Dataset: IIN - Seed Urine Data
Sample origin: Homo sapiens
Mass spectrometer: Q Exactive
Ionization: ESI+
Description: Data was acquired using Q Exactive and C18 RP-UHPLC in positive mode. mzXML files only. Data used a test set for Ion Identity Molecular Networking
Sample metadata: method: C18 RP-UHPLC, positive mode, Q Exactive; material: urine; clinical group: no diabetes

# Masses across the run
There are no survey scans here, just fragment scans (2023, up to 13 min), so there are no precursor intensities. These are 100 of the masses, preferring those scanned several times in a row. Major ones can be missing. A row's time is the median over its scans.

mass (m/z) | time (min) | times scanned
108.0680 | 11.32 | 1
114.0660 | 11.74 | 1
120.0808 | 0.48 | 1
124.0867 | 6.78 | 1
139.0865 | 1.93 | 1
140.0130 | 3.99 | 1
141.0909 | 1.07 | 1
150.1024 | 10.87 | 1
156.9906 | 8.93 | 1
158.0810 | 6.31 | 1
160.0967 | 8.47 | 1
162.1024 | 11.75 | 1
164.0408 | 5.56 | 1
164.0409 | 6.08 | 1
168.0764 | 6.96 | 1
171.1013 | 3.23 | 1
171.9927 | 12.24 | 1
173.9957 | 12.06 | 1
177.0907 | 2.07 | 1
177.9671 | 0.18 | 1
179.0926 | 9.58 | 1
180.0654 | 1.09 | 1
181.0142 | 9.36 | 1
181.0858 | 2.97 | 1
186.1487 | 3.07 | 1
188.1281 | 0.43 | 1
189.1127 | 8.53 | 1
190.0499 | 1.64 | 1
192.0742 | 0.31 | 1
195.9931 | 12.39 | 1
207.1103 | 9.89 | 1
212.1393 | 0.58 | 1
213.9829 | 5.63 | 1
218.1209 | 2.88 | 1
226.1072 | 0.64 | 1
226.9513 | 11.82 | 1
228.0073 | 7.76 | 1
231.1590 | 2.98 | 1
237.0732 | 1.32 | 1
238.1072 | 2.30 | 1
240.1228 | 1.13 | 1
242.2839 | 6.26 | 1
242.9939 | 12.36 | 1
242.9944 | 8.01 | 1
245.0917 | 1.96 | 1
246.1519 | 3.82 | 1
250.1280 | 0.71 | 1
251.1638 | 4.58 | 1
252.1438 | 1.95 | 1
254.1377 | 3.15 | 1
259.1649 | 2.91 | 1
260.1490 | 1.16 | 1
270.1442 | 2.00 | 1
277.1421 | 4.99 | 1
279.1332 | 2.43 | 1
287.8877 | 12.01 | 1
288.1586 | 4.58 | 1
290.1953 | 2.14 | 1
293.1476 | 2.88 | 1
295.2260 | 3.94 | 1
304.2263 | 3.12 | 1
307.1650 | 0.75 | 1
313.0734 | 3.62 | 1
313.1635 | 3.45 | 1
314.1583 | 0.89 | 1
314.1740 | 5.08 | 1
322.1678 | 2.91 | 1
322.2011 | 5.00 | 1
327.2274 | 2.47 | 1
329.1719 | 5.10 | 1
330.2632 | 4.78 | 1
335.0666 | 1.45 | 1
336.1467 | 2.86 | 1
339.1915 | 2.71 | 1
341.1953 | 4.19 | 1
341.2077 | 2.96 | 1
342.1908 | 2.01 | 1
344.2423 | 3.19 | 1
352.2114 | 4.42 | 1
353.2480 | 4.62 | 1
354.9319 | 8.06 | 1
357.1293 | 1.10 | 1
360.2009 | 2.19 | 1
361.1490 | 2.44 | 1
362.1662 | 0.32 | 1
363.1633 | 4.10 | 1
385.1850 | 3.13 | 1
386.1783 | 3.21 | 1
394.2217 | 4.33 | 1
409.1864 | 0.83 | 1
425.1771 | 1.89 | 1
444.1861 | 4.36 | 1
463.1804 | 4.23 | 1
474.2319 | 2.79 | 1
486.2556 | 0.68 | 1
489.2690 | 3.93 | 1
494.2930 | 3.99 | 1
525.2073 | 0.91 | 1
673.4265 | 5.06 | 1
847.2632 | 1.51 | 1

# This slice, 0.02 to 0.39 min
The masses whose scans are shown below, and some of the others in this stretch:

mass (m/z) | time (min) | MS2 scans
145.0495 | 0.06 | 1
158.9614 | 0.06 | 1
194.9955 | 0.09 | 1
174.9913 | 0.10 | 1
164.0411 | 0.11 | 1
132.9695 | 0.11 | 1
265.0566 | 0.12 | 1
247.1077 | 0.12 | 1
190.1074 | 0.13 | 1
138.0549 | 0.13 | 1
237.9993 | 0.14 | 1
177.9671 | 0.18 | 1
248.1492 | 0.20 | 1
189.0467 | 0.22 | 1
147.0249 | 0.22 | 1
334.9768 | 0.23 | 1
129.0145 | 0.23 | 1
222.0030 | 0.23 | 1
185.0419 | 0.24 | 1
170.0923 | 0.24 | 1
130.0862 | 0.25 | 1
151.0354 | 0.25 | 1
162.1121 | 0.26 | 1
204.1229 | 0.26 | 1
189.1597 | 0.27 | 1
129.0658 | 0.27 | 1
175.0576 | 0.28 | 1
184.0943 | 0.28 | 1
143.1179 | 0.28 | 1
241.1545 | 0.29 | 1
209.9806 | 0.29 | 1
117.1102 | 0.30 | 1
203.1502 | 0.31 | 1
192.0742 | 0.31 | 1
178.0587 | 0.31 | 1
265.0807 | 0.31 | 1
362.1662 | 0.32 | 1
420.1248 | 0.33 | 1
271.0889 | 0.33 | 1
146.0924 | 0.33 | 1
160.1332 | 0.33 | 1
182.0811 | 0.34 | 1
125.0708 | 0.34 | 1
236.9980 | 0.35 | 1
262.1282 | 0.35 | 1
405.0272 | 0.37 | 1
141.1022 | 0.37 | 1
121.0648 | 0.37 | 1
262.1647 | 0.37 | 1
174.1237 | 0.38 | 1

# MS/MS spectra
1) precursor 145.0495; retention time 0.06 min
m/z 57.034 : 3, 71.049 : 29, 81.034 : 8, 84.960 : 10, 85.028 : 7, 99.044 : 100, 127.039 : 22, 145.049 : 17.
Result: The ion is C6H9O4+.
Annotated peaks:
145.049 precursor
127.039 C6H7O3+
99.044 C5H7O2+
85.028 C4H5O2+
81.034 C5H5O+
71.049 C4H7O+

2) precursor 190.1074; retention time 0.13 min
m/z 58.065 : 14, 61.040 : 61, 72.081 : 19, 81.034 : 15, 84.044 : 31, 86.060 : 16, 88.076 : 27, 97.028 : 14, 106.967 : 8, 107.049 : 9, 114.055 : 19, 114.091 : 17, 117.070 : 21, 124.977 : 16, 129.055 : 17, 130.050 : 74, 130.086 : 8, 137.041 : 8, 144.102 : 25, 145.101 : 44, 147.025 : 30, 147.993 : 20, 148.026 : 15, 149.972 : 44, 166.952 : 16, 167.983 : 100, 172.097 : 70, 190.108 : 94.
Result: The ion is C8H16NO4+.

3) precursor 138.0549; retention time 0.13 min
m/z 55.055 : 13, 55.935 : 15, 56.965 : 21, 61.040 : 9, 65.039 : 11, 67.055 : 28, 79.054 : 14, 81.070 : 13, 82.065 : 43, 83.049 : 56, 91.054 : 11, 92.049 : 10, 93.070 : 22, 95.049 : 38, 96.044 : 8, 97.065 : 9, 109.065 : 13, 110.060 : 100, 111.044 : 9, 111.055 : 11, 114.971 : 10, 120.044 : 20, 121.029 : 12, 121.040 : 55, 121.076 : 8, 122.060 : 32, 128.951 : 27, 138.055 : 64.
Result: The ion is C7H8NO2+.
Annotated peaks:
138.055 precursor
121.029 C7H5O2+
120.044 C7H6NO+
111.044 C6H7O2+
110.060 C6H8NO+
96.044 C5H6NO+
95.049 C6H7O+
92.049 C6H6N+
83.049 C5H7O+
82.065 C5H8N+
79.054 C6H7+
67.055 C5H7+
65.039 C5H5+
55.055 C4H7+

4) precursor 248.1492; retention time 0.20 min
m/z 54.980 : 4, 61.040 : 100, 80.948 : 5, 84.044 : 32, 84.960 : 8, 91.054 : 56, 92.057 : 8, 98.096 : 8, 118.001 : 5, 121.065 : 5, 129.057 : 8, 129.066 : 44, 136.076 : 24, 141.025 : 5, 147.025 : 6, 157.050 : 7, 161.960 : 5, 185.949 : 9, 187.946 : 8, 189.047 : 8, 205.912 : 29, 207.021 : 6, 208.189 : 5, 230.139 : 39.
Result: The ion is C11H22NO5+. A better scan would help confirm this. Some main peaks are unassigned, so the spectrum may be mixed.

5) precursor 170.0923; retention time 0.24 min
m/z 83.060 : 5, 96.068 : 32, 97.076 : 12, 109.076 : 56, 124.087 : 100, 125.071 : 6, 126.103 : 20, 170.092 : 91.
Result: 3-methylhistidine, C7H11N3O2, [M+H]+, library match (level 2). SMILES n1cc(CC(N)C(=O)O)n(C)c1 The spectrum does not separate it from 1-Methyl-L-histidine (Cn1cnc(CC(N)C(=O)O)c1).
Annotated peaks:
170.092 precursor
126.103 C6H12N3+
125.071 C6H9N2O+
124.087 C6H10N3+
109.076 C6H9N2+
97.076 C5H9N2+
83.060 C4H7N2+

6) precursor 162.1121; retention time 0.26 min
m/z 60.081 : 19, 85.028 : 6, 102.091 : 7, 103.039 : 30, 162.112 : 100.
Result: The ion is C7H16NO3+.
Annotated peaks:
162.112 precursor
103.039 C4H7O3+
102.091 C5H12NO+
85.028 C4H5O2+
60.081 C3H10N+

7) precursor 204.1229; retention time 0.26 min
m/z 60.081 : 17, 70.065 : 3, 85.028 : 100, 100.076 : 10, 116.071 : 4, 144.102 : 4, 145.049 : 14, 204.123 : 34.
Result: The ion is C9H18NO4+.
Annotated peaks:
204.123 precursor
145.049 C6H9O4+
100.076 C5H10NO+
85.028 C4H5O2+
60.081 C3H10N+

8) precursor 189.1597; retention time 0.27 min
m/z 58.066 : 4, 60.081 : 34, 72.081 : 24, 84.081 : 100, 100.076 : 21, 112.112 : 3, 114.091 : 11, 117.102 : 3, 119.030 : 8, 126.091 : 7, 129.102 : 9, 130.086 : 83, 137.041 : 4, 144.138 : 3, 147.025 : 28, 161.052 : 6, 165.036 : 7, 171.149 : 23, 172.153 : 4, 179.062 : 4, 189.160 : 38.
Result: The ion is C9H21N2O2+. Likely class: Carboxylic acids and derivatives.
Annotated peaks:
189.160 precursor
171.149 C9H19N2O+
130.086 C6H12NO2+
129.102 C6H13N2O+
126.091 C7H12NO+
114.091 C6H12NO+
100.076 C5H10NO+
84.081 C5H10N+
72.081 C4H10N+
60.081 C3H10N+

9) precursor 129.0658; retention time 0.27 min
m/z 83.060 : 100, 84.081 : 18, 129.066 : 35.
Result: The ion is C5H9N2O2+.
Annotated peaks:
129.066 precursor
83.060 C4H7N2+

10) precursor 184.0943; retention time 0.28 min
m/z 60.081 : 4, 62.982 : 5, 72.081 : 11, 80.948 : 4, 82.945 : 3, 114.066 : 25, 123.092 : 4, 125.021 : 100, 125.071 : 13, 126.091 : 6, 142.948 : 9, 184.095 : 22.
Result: Ion C7H15NNaO3+, likely [M+Na]+ of C7H15NO3; structure open.
Ranked candidates for C7H16NO3 [M+Na]+:
Carnitine, C[N+](C)(C)CC(O)CC(=O)O: 0.13
none of these: 0.87
Annotated peaks:
184.095 precursor
126.091 C7H12NO+
125.021 C4H6NaO3+
72.081 C4H10N+
60.081 C3H10N+

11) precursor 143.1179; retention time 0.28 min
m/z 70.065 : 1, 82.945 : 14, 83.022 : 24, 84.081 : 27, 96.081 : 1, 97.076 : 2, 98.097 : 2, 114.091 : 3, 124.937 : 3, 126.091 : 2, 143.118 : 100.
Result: The ion is C7H15N2O+.

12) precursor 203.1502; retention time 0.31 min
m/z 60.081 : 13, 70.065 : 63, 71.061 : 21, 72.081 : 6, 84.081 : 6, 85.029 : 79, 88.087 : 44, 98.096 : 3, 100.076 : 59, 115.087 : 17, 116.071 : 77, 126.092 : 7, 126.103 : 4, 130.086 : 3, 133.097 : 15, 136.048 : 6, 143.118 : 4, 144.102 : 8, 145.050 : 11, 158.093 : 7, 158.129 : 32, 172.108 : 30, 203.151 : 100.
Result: Ion C8H19N4O2+, likely [M+H]+ of C8H18N4O2; structure open. Likely class: Carboxylic acids and derivatives.
Ranked candidates for C8H18N4O2 [M+H]+:
Symmetric dimethylarginine, CN=C(NC)NCCCC(N)C(=O)O: 0.42
none of these: 0.58
Annotated peaks:
203.151 precursor
172.108 C7H14N3O2+
158.129 C7H16N3O+
158.093 C6H12N3O2+
144.102 C7H14NO2+
143.118 C7H15N2O+
133.097 C5H13N2O2+
126.103 C6H12N3+
126.092 C7H12NO+
116.071 C5H10NO2+
115.087 C5H11N2O+
100.076 C5H10NO+
88.087 C3H10N3+
85.029 C4H5O2+
84.081 C5H10N+
72.081 C4H10N+
71.061 C3H7N2+
70.065 C4H8N+
60.081 C3H10N+

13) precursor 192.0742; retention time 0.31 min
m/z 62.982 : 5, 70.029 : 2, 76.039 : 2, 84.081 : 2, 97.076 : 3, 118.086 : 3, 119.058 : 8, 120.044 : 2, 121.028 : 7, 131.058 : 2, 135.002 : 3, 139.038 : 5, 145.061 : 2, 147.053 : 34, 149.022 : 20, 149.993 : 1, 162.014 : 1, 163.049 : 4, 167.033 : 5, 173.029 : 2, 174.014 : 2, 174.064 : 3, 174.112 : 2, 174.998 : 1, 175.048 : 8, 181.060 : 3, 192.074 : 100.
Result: Elutes with scan 5, and together they fit one molecule, C7H11N3O2, as [M+H]+ there and [M+Na]+ here. The ion is then C7H11N3NaO2+.
Ranked candidates:
1-Methyl-L-histidine, Cn1cnc(CC(N)C(=O)O)c1 as [M+Na]+: 0.17
3-methylhistidine, C[n+]1c[nH]cc1CC(N)C(=O)O as [M+Na]+: 0.08
none of these: 0.75
Annotated peaks:
192.074 precursor
175.048 C7H8N2NaO2+
174.064 C7H9N3NaO+
147.053 C6H8N2NaO+
131.058 C6H8N2Na+
120.044 C7H6NO+
119.058 C5H8N2Na+
97.076 C5H9N2+
84.081 C5H10N+
76.039 C2H6NO2+
70.029 C3H4NO+

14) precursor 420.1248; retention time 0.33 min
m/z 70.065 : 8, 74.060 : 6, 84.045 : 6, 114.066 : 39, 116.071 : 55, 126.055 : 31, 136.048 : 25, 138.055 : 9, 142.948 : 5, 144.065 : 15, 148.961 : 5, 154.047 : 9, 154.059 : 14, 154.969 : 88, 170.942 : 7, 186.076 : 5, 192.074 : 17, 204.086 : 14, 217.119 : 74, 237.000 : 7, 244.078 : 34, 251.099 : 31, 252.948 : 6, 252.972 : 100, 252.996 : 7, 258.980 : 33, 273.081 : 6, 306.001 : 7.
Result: Small ions: 144.065 C6H10NO3+, 126.055 C6H8NO2+, 116.071 C5H10NO2+, 84.045 C4H6NO+, 74.060 C3H8NO+, 70.065 C4H8N+.

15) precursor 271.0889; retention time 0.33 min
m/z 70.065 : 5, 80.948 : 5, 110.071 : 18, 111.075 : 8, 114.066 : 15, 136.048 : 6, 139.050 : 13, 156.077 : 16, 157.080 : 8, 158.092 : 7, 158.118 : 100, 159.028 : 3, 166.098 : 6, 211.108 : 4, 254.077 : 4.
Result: No confident match or formula.

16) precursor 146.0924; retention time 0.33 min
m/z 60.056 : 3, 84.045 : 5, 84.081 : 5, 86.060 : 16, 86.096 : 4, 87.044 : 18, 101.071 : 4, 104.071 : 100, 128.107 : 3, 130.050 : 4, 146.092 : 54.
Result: The ion is C5H12N3O2+.
Annotated peaks:
146.092 precursor
104.071 C4H10NO2+
101.071 C4H9N2O+
87.044 C4H7O2+
86.060 C4H8NO+
84.045 C4H6NO+

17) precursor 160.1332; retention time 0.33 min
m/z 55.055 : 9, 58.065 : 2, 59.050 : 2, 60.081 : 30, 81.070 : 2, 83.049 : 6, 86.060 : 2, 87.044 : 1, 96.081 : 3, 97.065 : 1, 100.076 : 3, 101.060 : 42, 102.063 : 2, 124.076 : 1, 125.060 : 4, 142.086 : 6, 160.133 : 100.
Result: The ion is C8H18NO2+.
Annotated peaks:
160.133 precursor
101.060 C5H9O2+
100.076 C5H10NO+
96.081 C6H10N+
86.060 C4H8NO+
83.049 C5H7O+
60.081 C3H10N+
59.050 C3H7O+
55.055 C4H7+

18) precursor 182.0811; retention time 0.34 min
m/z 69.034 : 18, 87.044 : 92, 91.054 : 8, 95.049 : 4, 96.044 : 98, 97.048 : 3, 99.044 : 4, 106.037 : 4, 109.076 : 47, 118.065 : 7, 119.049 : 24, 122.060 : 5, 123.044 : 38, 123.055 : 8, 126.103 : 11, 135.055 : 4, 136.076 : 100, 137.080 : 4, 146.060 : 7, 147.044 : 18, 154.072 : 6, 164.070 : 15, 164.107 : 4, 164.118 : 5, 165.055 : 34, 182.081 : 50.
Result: The ion is C9H12NO3+.
Ranked candidates for C9H11NO3 [M+H]+:
4-(4-oxo-1-pyridinyl)butanoic acid, O=C(O)CCCn1ccc(=O)cc1: 0.06
4-(2-oxo-1-pyridinyl)butanoic acid, O=C(O)CCCn1ccccc1=O: 0.04
O=C([O-])CCC[n+]1cccc(O)c1 (in silico): 0.04
none of these: 0.86
Annotated peaks:
182.081 precursor
165.055 C9H9O3+
164.070 C9H10NO2+
147.044 C9H7O2+
146.060 C9H8NO+
136.076 C8H10NO+
123.044 C7H7O2+
122.060 C7H8NO+
119.049 C8H7O+
118.065 C8H8N+
96.044 C5H6NO+
95.049 C6H7O+
91.054 C7H7+
87.044 C4H7O2+
69.034 C4H5O+

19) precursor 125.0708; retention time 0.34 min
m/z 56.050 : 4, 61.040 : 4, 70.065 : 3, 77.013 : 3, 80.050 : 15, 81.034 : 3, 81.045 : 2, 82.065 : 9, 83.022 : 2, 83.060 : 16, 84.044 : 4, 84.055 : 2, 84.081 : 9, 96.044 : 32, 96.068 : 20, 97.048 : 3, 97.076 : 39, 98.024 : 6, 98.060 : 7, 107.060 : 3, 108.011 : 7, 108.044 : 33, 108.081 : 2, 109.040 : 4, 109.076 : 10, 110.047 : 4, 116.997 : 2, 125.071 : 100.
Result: The ion is C6H9N2O+. Possibly formed in the source.
Annotated peaks:
125.071 precursor
110.047 C5H6N2O+•
109.040 C5H5N2O+
108.044 C6H6NO+
107.060 C6H7N2+
98.060 C5H8NO+
97.076 C5H9N2+
96.044 C5H6NO+
84.044 C4H6NO+
83.060 C4H7N2+
82.065 C5H8N+
81.045 C4H5N2+
81.034 C5H5O+
80.050 C5H6N+
77.013 C4HN2+
70.065 C4H8N+
56.050 C3H6N+

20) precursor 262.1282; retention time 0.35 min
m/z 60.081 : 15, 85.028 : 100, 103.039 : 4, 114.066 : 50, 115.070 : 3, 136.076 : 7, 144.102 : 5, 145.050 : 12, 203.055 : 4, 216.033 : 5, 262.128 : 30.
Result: [M+H]+ of CAR 4:1;O2, C11H19NO6 (rule-based lipid annotation). Only the carbons, unsaturation and extra oxygens of the chain are known.
Annotated peaks:
262.128 precursor
145.050 C6H9O4+
144.102 C7H14NO2+
136.076 C8H10NO+
103.039 C4H7O3+
85.028 C4H5O2+
60.081 C3H10N+

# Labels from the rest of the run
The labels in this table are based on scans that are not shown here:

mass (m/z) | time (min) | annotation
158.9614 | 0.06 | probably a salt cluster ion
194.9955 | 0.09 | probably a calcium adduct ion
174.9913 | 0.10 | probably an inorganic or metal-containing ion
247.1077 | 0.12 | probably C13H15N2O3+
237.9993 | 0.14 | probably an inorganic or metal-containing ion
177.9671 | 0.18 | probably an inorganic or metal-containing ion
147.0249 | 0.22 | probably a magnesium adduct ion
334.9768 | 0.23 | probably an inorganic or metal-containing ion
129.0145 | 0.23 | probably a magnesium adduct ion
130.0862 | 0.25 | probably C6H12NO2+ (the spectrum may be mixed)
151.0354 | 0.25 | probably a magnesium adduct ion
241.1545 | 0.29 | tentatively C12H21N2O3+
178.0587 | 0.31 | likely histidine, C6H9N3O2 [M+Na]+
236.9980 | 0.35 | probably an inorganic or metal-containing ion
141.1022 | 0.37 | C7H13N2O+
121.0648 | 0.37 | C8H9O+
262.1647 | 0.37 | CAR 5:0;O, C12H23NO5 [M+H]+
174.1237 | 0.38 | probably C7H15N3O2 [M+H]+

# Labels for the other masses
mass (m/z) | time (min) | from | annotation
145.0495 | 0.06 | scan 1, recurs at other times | C6H9O4+ (perhaps background, or a peak's tail)
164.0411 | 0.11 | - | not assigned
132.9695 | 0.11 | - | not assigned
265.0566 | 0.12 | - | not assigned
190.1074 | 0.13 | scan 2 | probably C8H16NO4+
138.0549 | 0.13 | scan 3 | C7H8NO2+
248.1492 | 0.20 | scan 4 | probably C11H22NO5+ (the spectrum may be mixed)
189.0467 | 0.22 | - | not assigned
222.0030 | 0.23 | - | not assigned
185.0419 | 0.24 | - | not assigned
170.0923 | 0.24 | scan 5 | putatively 3-methylhistidine or an isomer, C7H11N3O2 [M+H]+
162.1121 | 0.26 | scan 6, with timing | probably [M+H]+ of the molecule that gives 184.0943 (C7H15NO3)
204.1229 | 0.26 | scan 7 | C9H18NO4+
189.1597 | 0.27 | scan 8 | C9H21N2O2+
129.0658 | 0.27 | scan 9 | C5H9N2O2+
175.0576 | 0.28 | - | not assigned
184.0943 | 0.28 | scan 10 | probably C7H15NO3 [M+Na]+
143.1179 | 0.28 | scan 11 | probably C7H15N2O+
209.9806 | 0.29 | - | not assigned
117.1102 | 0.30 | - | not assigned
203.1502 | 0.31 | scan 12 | probably C8H18N4O2 [M+H]+
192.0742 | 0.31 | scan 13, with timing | probably [M+Na]+ of the molecule that gives 170.0923 (putatively 3-methylhistidine or an isomer)
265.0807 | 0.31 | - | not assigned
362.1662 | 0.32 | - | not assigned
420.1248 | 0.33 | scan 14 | not assigned
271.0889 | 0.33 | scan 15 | not assigned
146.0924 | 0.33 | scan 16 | C5H12N3O2+
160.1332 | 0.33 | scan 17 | C8H18NO2+
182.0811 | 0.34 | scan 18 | C9H12NO3+
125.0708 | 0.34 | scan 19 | C6H9N2O+
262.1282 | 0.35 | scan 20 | CAR 4:1;O2, C11H19NO6 [M+H]+
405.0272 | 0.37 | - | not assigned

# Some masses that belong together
- At 0.24 min, 2 masses probably come from one molecule, putatively 3-methylhistidine or an isomer (C7H11N3O2): 170.0923 [M+H]+ and 192.0742 [M+Na]+.
- At 0.28 min, 2 masses probably come from one molecule, C7H15NO3: 184.0943 [M+Na]+ and 162.1121 [M+H]+.